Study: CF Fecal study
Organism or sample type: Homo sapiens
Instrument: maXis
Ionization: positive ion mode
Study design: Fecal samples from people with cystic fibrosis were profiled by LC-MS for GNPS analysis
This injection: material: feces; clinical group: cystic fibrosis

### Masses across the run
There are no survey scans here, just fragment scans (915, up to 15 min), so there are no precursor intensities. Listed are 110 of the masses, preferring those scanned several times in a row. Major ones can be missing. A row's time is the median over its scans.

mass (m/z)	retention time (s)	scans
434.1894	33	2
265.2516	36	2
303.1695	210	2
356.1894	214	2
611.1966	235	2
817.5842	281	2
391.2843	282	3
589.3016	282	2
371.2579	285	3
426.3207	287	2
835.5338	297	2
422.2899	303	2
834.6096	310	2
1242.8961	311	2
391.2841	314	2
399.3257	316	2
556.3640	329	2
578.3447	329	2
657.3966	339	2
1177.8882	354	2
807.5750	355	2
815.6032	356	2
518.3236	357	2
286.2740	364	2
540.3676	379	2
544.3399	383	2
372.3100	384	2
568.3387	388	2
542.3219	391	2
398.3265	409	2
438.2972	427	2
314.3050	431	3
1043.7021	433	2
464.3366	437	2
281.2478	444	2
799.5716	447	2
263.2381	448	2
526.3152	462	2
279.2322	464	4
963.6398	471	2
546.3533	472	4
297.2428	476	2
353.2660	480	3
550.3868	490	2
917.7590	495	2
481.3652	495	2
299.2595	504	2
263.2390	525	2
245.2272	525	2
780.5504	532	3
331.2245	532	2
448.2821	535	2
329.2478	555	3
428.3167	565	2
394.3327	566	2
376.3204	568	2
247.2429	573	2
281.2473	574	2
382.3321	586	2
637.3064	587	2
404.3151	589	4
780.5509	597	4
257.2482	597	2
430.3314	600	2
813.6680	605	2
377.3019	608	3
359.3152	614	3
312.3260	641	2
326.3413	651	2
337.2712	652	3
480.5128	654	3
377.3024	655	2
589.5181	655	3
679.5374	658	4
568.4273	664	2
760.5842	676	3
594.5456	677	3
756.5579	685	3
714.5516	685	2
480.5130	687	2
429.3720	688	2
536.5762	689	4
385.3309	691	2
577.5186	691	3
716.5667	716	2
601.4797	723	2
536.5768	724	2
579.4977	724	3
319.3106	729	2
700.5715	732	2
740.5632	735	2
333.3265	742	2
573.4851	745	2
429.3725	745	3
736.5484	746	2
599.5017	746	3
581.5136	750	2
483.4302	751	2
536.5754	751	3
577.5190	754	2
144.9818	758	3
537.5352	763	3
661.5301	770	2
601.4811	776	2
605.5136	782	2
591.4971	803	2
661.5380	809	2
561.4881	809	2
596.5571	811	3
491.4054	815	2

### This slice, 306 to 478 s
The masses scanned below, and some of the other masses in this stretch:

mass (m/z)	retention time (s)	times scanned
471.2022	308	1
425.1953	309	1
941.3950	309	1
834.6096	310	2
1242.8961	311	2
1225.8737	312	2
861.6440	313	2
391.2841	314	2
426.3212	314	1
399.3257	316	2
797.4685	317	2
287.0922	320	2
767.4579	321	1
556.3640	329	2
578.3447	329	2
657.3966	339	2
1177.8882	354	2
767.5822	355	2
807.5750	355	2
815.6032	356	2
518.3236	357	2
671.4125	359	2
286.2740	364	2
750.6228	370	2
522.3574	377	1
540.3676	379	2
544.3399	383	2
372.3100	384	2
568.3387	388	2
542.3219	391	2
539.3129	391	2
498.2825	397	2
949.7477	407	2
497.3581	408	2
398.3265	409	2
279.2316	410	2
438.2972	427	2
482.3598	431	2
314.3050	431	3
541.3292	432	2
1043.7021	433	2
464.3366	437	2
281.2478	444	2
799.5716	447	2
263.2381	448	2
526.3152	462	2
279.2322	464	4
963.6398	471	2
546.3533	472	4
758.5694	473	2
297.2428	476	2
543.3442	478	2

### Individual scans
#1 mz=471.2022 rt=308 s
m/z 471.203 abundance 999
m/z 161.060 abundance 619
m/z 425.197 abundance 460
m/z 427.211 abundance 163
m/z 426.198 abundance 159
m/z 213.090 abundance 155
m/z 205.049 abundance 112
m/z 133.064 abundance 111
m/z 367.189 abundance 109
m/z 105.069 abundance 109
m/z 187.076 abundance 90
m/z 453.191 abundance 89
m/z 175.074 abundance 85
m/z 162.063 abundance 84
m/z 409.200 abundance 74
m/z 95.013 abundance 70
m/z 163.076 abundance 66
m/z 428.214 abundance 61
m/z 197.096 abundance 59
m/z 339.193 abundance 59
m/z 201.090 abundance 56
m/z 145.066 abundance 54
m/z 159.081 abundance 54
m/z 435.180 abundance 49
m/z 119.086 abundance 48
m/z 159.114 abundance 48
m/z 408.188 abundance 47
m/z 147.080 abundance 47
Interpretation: Neutral losses: CH2O2 (formic acid (or H2O + CO)) to 425.197. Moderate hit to Limonin, CC1(C)OC2CC(=O)OCC23C1CC(=O)C1(C)C3CCC2(C)C(c3ccoc3)OC(=O)C3OC321; C26H30O8 as [M+H]+. The formula is firmer than the structure.

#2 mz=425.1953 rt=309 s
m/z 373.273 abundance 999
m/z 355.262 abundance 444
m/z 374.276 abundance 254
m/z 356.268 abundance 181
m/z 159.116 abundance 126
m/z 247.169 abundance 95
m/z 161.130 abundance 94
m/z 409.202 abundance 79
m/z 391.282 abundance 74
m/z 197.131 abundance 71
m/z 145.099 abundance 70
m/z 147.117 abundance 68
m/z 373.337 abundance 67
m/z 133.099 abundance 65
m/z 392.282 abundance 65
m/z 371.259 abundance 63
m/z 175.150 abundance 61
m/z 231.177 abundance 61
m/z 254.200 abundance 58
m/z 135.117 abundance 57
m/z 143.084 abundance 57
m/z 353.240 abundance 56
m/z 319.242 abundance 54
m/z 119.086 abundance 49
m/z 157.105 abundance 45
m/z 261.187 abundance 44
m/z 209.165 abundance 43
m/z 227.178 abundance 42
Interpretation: Fragments with one fitting formula: 159.116 C12H15+, 147.117 C11H15+, 135.117 C10H15+. No formula scored well. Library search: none.

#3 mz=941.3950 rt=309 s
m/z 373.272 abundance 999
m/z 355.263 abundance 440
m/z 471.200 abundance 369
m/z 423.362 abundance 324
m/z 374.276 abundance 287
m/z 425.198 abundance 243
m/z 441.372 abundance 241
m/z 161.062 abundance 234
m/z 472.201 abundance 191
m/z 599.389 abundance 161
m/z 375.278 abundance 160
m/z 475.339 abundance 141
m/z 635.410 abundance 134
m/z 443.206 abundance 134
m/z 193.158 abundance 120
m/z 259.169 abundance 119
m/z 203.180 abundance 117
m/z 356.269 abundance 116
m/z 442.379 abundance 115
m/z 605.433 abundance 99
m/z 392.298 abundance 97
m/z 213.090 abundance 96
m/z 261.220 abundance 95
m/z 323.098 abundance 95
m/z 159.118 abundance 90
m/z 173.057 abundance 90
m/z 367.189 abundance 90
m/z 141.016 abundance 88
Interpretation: Comes out with scan 1, and together they fit one molecule, C26H30O8, as [M+H]+ there and [2M+H]+ here. The ion is then C52H61O16+.

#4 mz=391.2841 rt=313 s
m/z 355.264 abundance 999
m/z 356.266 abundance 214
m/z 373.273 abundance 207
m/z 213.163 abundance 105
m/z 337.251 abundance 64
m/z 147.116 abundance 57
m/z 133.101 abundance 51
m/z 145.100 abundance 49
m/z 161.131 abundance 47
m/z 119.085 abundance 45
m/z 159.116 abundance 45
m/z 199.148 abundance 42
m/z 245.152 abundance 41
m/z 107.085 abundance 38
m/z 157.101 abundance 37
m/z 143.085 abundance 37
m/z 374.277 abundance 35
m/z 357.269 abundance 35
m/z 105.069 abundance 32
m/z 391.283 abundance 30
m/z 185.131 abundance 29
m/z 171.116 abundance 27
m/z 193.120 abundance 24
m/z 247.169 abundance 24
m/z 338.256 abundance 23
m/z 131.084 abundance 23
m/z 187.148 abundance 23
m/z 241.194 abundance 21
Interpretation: Peaks explained: 373.273 C24H37O3+, 355.264 C24H35O2+, 213.163 C16H21+. Ion formula C24H39O4+; adduct and structure open. (p = 1.00) Likely class: Steroids and steroid derivatives.

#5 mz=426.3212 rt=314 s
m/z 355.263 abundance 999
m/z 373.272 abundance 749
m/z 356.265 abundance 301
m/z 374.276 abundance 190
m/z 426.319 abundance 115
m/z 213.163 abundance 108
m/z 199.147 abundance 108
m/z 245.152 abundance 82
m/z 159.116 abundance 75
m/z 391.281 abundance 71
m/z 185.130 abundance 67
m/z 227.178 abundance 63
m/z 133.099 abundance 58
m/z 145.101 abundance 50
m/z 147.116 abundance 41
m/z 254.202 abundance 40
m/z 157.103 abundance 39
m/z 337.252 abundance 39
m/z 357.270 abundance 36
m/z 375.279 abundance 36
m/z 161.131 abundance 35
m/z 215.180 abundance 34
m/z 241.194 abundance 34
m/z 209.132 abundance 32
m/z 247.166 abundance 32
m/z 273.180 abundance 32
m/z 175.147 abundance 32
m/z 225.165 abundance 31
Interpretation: Fragment formulas: 373.272 C24H37O3+, 355.263 C24H35O2+. C24H40O5, seen as [M+NH4]+. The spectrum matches cholic acid, CC(CCC(=O)O)C1CCC2C3C(O)CC4CC(O)CCC4(C)C3CC(O)C12C (MSI level 2).

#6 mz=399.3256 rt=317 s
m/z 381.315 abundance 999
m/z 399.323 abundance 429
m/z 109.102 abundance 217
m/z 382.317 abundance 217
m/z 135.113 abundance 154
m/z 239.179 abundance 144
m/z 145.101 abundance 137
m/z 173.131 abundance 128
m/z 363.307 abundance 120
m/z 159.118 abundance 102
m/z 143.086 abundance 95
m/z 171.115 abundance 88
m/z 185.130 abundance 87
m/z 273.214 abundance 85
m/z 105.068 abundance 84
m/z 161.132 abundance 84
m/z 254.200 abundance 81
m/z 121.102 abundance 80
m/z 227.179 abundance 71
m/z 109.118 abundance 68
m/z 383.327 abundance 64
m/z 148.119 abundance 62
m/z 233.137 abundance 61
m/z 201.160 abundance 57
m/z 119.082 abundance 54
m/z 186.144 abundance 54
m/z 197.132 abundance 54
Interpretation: Fragments: 381.315 C27H41O+, 109.102 C8H13+. Ion formula C27H43O2+; adduct and structure open. (p = 0.99).
Structure candidates, most likely first: Calcitriol, C=C1C(=CC=C2CCCC3(C)C2CCC3C(C)CCCC(C)(C)O)CC(O)CC1O as [M+H-H2O]+, p=0.27; Secalciferol, C=C1CCC(O)CC1=CC=C1CCCC2(C)C1CCC2C(C)CCC(O)C(C)(C)O as [M+H-H2O]+, p=0.12; CC(C)=CCCC(C)C1CCC2C3=CC=C4CC(O)CC(O)C4(C)C3CCC21C as [M+H]+, p=0.10; C=C1C(=CC=C2C=CCC3(C)C2CCC3C(C)CCCC(C)(C)O)CCCC1O as [M+H]+, p=0.07; CC(C)=CCCC(C)C1CCC2C3CC=C4CC(O)CCC4(C)C3CC(=O)C12C as [M+H]+, p=0.04; not listed, p=0.40

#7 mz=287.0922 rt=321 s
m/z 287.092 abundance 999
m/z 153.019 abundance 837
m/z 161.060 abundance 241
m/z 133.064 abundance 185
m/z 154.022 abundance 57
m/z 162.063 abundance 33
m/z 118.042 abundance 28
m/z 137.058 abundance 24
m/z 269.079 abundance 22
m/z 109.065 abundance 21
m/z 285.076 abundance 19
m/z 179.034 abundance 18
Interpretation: Assigned ions: 161.060 C10H9O2+, 153.019 C7H5O4+, 133.064 C9H9O+, 109.065 C7H9O+. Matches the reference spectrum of isosakuranetin. Formula C16H14O5, ion [M+H]+, structure c1cc(C2CC(=O)c3c(O)cc(O)cc3O2)ccc1OC.

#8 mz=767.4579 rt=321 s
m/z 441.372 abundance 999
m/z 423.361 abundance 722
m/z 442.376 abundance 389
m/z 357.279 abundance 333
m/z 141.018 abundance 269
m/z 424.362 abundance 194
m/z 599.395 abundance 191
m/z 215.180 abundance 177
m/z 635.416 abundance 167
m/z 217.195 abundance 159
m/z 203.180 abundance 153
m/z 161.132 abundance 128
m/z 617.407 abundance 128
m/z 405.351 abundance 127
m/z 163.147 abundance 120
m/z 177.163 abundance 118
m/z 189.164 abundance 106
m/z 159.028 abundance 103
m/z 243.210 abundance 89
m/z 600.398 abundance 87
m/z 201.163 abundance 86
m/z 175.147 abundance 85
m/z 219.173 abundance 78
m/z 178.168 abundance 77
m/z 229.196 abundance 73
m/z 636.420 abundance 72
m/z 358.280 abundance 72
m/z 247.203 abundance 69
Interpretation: Mass differences fit C5H8O4 to 635.416. Fragment formulas: 441.372 C30H49O2+, 423.361 C30H47O+, 357.279 C24H37O2+. [M+H]+ of C41H66O13; a weak lead is Soyasaponin IV, CC1(C)CC(O)C2(C)CCC3(C)C(=CCC4C5(C)CCC(OC6OC(C(=O)O)C(O)C(O)C6OC6OCC(O)C(O)C6O)C(C)(CO)C5CCC43C)C2C1 or something close to it. (p = 0.56).
Structure candidates for C41H66O13 [M+H]+, most likely first: Soyasaponin IV, CC1(C)CC(O)C2(C)CCC3(C)C(=CCC4C5(C)CCC(OC6OC(C(=O)O)C(O)C(O)C6OC6OCC(O)C(O)C6O)C(C)(CO)C5CCC43C)C2C1, p=0.16; not listed, p=0.84

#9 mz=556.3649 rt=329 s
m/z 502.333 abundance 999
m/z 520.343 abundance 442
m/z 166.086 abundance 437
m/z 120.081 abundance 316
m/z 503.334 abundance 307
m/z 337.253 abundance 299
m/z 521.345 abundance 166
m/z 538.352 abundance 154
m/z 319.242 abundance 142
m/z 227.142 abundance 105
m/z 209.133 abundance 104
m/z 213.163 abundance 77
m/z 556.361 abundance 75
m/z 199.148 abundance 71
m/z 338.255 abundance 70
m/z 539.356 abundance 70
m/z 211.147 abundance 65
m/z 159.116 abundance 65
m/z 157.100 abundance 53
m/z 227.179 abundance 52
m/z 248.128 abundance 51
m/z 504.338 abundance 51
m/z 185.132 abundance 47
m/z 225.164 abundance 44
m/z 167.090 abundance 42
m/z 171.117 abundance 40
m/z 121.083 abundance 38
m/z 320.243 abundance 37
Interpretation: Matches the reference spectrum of Phe-CA. Formula C33H49NO6, ion [M+H]+, structure C1C(O)CCC2(C)C1CC(O)C1C2CC(O)C2(C)C(C(C)CCC(=O)NC(Cc3ccccc3)C(=O)O)CCC12.

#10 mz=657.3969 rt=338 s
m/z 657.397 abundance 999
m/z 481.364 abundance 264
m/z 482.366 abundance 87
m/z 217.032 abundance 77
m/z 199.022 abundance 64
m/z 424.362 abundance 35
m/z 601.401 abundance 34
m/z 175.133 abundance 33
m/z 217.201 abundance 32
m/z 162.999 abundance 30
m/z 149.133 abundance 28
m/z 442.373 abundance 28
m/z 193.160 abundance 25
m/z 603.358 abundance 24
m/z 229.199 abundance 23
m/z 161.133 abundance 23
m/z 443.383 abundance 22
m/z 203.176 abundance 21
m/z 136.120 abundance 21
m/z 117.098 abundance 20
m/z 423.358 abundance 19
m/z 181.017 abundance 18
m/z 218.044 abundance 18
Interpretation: Mass differences fit C6H8O6 to 481.364. Assigned product ions: 481.364 C30H50NaO3+, 217.032 C6H10NaO7+, 199.022 C6H8NaO6+. Best ion formula, uncertain: C36H58NaO9+. (p = 0.88)

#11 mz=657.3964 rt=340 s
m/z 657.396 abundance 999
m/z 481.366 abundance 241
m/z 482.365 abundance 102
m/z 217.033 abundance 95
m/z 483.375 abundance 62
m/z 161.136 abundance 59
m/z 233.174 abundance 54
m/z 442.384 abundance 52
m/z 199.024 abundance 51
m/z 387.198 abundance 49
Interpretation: Fragments: 387.198 C17H32NaO8+, 233.174 C12H25O4+, 217.033 C6H10NaO7+, 199.024 C8H7O6+. Likely formula C36H58O9 ([M+Na]+, ion C36H58NaO9+). (p = 0.93)

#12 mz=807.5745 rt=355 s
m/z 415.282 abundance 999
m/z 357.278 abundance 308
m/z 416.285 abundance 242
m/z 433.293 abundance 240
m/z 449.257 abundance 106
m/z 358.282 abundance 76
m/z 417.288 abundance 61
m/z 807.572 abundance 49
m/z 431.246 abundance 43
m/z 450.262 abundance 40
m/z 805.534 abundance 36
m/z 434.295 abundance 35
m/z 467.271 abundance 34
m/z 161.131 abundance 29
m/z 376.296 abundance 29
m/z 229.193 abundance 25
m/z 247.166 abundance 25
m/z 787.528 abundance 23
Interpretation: Ion formula C48H80NaO8+; adduct and structure open. (p = 1.00) Likely class: Steroids and steroid derivatives.

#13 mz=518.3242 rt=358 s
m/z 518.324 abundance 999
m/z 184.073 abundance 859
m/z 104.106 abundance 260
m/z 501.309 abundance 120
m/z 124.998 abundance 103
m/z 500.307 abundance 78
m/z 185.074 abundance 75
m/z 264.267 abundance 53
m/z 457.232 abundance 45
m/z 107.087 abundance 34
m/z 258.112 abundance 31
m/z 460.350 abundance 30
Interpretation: Assigned product ions: 264.267 C18H34N+, 184.073 C5H15NO4P+, 104.106 C5H14NO+. LPC 18:3, C26H48NO7P, [M+H]+; lysophosphatidylcholine by its class-specific fragments.

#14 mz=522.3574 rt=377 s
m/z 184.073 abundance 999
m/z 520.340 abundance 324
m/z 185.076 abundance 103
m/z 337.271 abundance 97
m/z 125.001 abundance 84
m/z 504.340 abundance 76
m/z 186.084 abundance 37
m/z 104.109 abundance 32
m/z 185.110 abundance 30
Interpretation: Best ion formula, uncertain: C26H53NO7P+. A better scan would help confirm this. (p = 0.69)

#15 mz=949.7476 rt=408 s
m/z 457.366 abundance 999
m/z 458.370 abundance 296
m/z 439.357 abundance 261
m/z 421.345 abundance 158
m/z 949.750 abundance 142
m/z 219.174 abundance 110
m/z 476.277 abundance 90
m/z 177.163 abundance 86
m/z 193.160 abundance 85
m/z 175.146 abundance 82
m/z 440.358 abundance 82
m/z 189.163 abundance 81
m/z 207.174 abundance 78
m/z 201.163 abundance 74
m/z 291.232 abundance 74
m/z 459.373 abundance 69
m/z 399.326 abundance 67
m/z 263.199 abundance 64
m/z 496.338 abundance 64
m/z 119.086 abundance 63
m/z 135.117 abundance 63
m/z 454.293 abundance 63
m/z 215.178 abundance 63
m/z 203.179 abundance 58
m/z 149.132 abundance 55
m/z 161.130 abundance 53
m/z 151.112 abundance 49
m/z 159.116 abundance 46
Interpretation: Fragments: 457.366 C30H49O3+, 439.357 C30H47O2+, 421.345 C30H45O+, 219.174 C15H23O+, 189.163 C14H21+, 177.163 C13H21+. Best ion formula, uncertain: C60H101O8+. (p = 0.75)

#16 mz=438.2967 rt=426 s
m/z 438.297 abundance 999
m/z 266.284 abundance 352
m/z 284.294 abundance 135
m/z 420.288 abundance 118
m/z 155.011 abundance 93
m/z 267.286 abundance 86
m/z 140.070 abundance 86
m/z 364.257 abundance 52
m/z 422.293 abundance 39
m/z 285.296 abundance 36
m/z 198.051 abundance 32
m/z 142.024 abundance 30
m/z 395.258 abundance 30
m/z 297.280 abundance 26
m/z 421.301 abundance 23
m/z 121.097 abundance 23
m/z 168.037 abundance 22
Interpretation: Fragments: 284.294 C18H38NO+, 266.284 C18H36N+. [M+H]+ of C21H44NO6P. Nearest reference: LPE O-16:1; the fit is partial. The chain is known only by its carbons and double bonds.

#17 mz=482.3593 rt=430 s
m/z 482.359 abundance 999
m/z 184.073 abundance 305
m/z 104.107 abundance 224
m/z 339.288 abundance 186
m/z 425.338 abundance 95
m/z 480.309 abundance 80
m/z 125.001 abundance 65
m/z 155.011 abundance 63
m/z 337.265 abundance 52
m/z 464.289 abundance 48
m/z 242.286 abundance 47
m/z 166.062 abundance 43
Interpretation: Fragment formulas: 184.073 C5H15NO4P+, 104.107 C5H14NO+. Likely formula C24H52NO6P ([M+H]+, ion C24H53NO6P+). (p = 0.91)

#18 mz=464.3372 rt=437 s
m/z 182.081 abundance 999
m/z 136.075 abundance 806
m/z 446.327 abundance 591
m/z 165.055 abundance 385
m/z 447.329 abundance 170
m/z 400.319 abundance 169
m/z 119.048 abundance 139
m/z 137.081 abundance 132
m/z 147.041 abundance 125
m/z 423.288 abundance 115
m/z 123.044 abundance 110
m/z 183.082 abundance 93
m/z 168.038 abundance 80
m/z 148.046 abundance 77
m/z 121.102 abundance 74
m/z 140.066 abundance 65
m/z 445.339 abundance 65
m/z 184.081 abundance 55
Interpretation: Assigned ions: 182.081 C9H12NO3+, 136.075 C8H10NO+. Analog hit: 3-hydroxyhexadecanoyl tyrosine | CCCCCCCCCCCCCC(O)CC(=O)NC(Cc1ccc(O)cc1)C(=O)O | [M+H]+ | delta +28.0313 | +C2H4. Ion C27H46NO5+, neutral C27H45NO5. The scaffold is a hypothesis.

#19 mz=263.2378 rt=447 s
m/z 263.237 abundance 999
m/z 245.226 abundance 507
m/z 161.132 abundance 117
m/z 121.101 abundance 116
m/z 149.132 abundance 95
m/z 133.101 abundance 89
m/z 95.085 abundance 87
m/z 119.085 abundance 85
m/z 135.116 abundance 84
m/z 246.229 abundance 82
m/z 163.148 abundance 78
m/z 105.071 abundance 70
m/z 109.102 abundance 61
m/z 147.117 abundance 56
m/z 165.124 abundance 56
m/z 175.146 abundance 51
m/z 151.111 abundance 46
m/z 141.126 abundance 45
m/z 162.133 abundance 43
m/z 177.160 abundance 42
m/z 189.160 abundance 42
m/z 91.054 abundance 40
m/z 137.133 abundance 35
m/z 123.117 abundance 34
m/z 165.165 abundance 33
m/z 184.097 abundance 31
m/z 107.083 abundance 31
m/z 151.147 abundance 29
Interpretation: Fragments: 245.226 C18H29+, 161.132 C12H17+, 149.132 C11H17+, 133.101 C10H13+, 121.101 C9H13+, 95.085 C7H11+. Ion formula C18H31O+; adduct and structure open. (p = 1.00)

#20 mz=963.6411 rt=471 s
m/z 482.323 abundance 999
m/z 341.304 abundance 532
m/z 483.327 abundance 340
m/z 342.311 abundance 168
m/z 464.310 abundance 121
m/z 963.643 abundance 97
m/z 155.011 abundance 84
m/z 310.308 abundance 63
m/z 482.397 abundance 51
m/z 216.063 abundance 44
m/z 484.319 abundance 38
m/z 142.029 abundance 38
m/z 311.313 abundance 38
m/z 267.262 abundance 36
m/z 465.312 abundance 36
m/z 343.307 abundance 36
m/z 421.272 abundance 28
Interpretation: Fragment formulas: 464.310 C23H47NO6P+, 341.304 C21H41O3+, 310.308 C20H40NO+, 155.011 C3H8O5P+. Ion formula C46H97N2O14P2+; adduct and structure open. (p = 0.95) Likely class: Glycerophospholipids.

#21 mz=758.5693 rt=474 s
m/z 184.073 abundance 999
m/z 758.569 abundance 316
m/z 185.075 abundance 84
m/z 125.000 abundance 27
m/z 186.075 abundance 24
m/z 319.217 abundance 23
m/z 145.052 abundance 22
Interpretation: Lipid: PC 34:2 (C42H80NO8P, [M+H]+).

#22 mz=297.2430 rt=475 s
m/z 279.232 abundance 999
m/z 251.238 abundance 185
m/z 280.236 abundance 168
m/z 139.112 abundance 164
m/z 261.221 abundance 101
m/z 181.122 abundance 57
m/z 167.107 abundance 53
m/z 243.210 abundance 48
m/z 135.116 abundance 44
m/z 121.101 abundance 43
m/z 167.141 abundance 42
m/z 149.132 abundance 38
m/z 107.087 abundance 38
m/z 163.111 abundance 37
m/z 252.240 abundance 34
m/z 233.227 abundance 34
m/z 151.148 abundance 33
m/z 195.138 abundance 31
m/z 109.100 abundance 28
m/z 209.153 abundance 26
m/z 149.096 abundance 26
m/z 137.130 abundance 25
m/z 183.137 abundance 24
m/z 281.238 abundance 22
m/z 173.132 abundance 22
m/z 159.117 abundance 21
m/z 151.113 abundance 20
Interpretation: Peaks explained: 279.232 C18H31O2+, 251.238 C17H31O+, 139.112 C9H15O+. Likely formula C18H32O3 ([M+H]+, ion C18H33O3+). (p = 0.87)

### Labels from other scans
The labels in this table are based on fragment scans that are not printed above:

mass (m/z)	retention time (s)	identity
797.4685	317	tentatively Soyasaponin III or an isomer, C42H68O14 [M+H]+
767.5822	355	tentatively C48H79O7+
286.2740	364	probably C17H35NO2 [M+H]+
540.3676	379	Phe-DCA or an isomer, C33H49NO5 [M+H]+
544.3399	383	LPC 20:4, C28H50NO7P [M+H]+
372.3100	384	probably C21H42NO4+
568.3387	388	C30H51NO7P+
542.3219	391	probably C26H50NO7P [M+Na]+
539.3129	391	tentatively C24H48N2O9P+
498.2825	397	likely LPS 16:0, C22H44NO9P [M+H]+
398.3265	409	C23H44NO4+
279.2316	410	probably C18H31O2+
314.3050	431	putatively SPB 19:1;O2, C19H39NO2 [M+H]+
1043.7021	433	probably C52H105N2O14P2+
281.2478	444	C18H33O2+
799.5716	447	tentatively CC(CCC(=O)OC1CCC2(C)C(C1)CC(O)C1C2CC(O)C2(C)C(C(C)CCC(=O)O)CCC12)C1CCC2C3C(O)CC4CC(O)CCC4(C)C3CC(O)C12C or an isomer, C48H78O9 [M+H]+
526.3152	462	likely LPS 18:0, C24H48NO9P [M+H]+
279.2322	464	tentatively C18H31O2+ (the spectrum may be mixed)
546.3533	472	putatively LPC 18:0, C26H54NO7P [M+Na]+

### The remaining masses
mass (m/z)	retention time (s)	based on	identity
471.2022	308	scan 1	tentatively Limonin or an isomer, C26H30O8 [M+H]+
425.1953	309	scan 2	unknown
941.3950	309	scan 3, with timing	probably [2M+H]+ of the molecule that gives 471.2022 (tentatively Limonin or an isomer)
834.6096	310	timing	probably [2M+NH4]+ of the molecule that gives 426.3212 (putatively cholic acid)
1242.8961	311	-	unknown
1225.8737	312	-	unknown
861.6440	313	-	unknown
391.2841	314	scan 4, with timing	probably [M+H-H2O]+ of the molecule that gives 426.3212 (putatively cholic acid)
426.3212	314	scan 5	putatively cholic acid, C24H40O5 [M+NH4]+
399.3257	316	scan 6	C27H43O2+
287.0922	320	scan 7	putatively isosakuranetin, C16H14O5 [M+H]+
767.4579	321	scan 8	tentatively Soyasaponin IV or an isomer, C41H66O13 [M+H]+
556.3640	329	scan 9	putatively Phe-CA, C33H49NO6 [M+H]+
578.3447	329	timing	probably [M+Na]+ of the molecule that gives 556.3640 (putatively Phe-CA)
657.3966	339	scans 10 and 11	probably C36H58O9 [M+Na]+
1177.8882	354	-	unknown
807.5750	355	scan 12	C48H80NaO8+
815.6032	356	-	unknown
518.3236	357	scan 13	LPC 18:3, C26H48NO7P [M+H]+
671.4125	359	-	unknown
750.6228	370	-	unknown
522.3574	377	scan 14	tentatively C26H53NO7P+
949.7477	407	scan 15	tentatively C60H101O8+
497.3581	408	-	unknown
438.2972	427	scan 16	tentatively LPE O-16:1 or an isomer, C21H44NO6P [M+H]+
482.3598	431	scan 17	probably C24H52NO6P [M+H]+
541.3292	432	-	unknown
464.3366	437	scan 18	probably C27H45NO5 [M+H]+
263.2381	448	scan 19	C18H31O+
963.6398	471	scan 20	C46H97N2O14P2+
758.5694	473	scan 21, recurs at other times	PC 34:2, C42H80NO8P [M+H]+ (perhaps background, or a peak's tail)
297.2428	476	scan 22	probably C18H32O3 [M+H]+
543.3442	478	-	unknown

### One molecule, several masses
- At 308 s, 2 masses probably come from one molecule, tentatively Limonin or an isomer (C26H30O8): 471.2022 [M+H]+ and 941.3950 [2M+H]+.
- At 314 s, 3 masses probably come from one molecule, putatively cholic acid (C24H40O5): 426.3212 [M+NH4]+, 391.2841 [M+H-H2O]+ and 834.6096 [2M+NH4]+.
- At 329 s, 2 masses probably come from one molecule, putatively Phe-CA (C33H49NO6): 556.3640 [M+H]+ and 578.3447 [M+Na]+.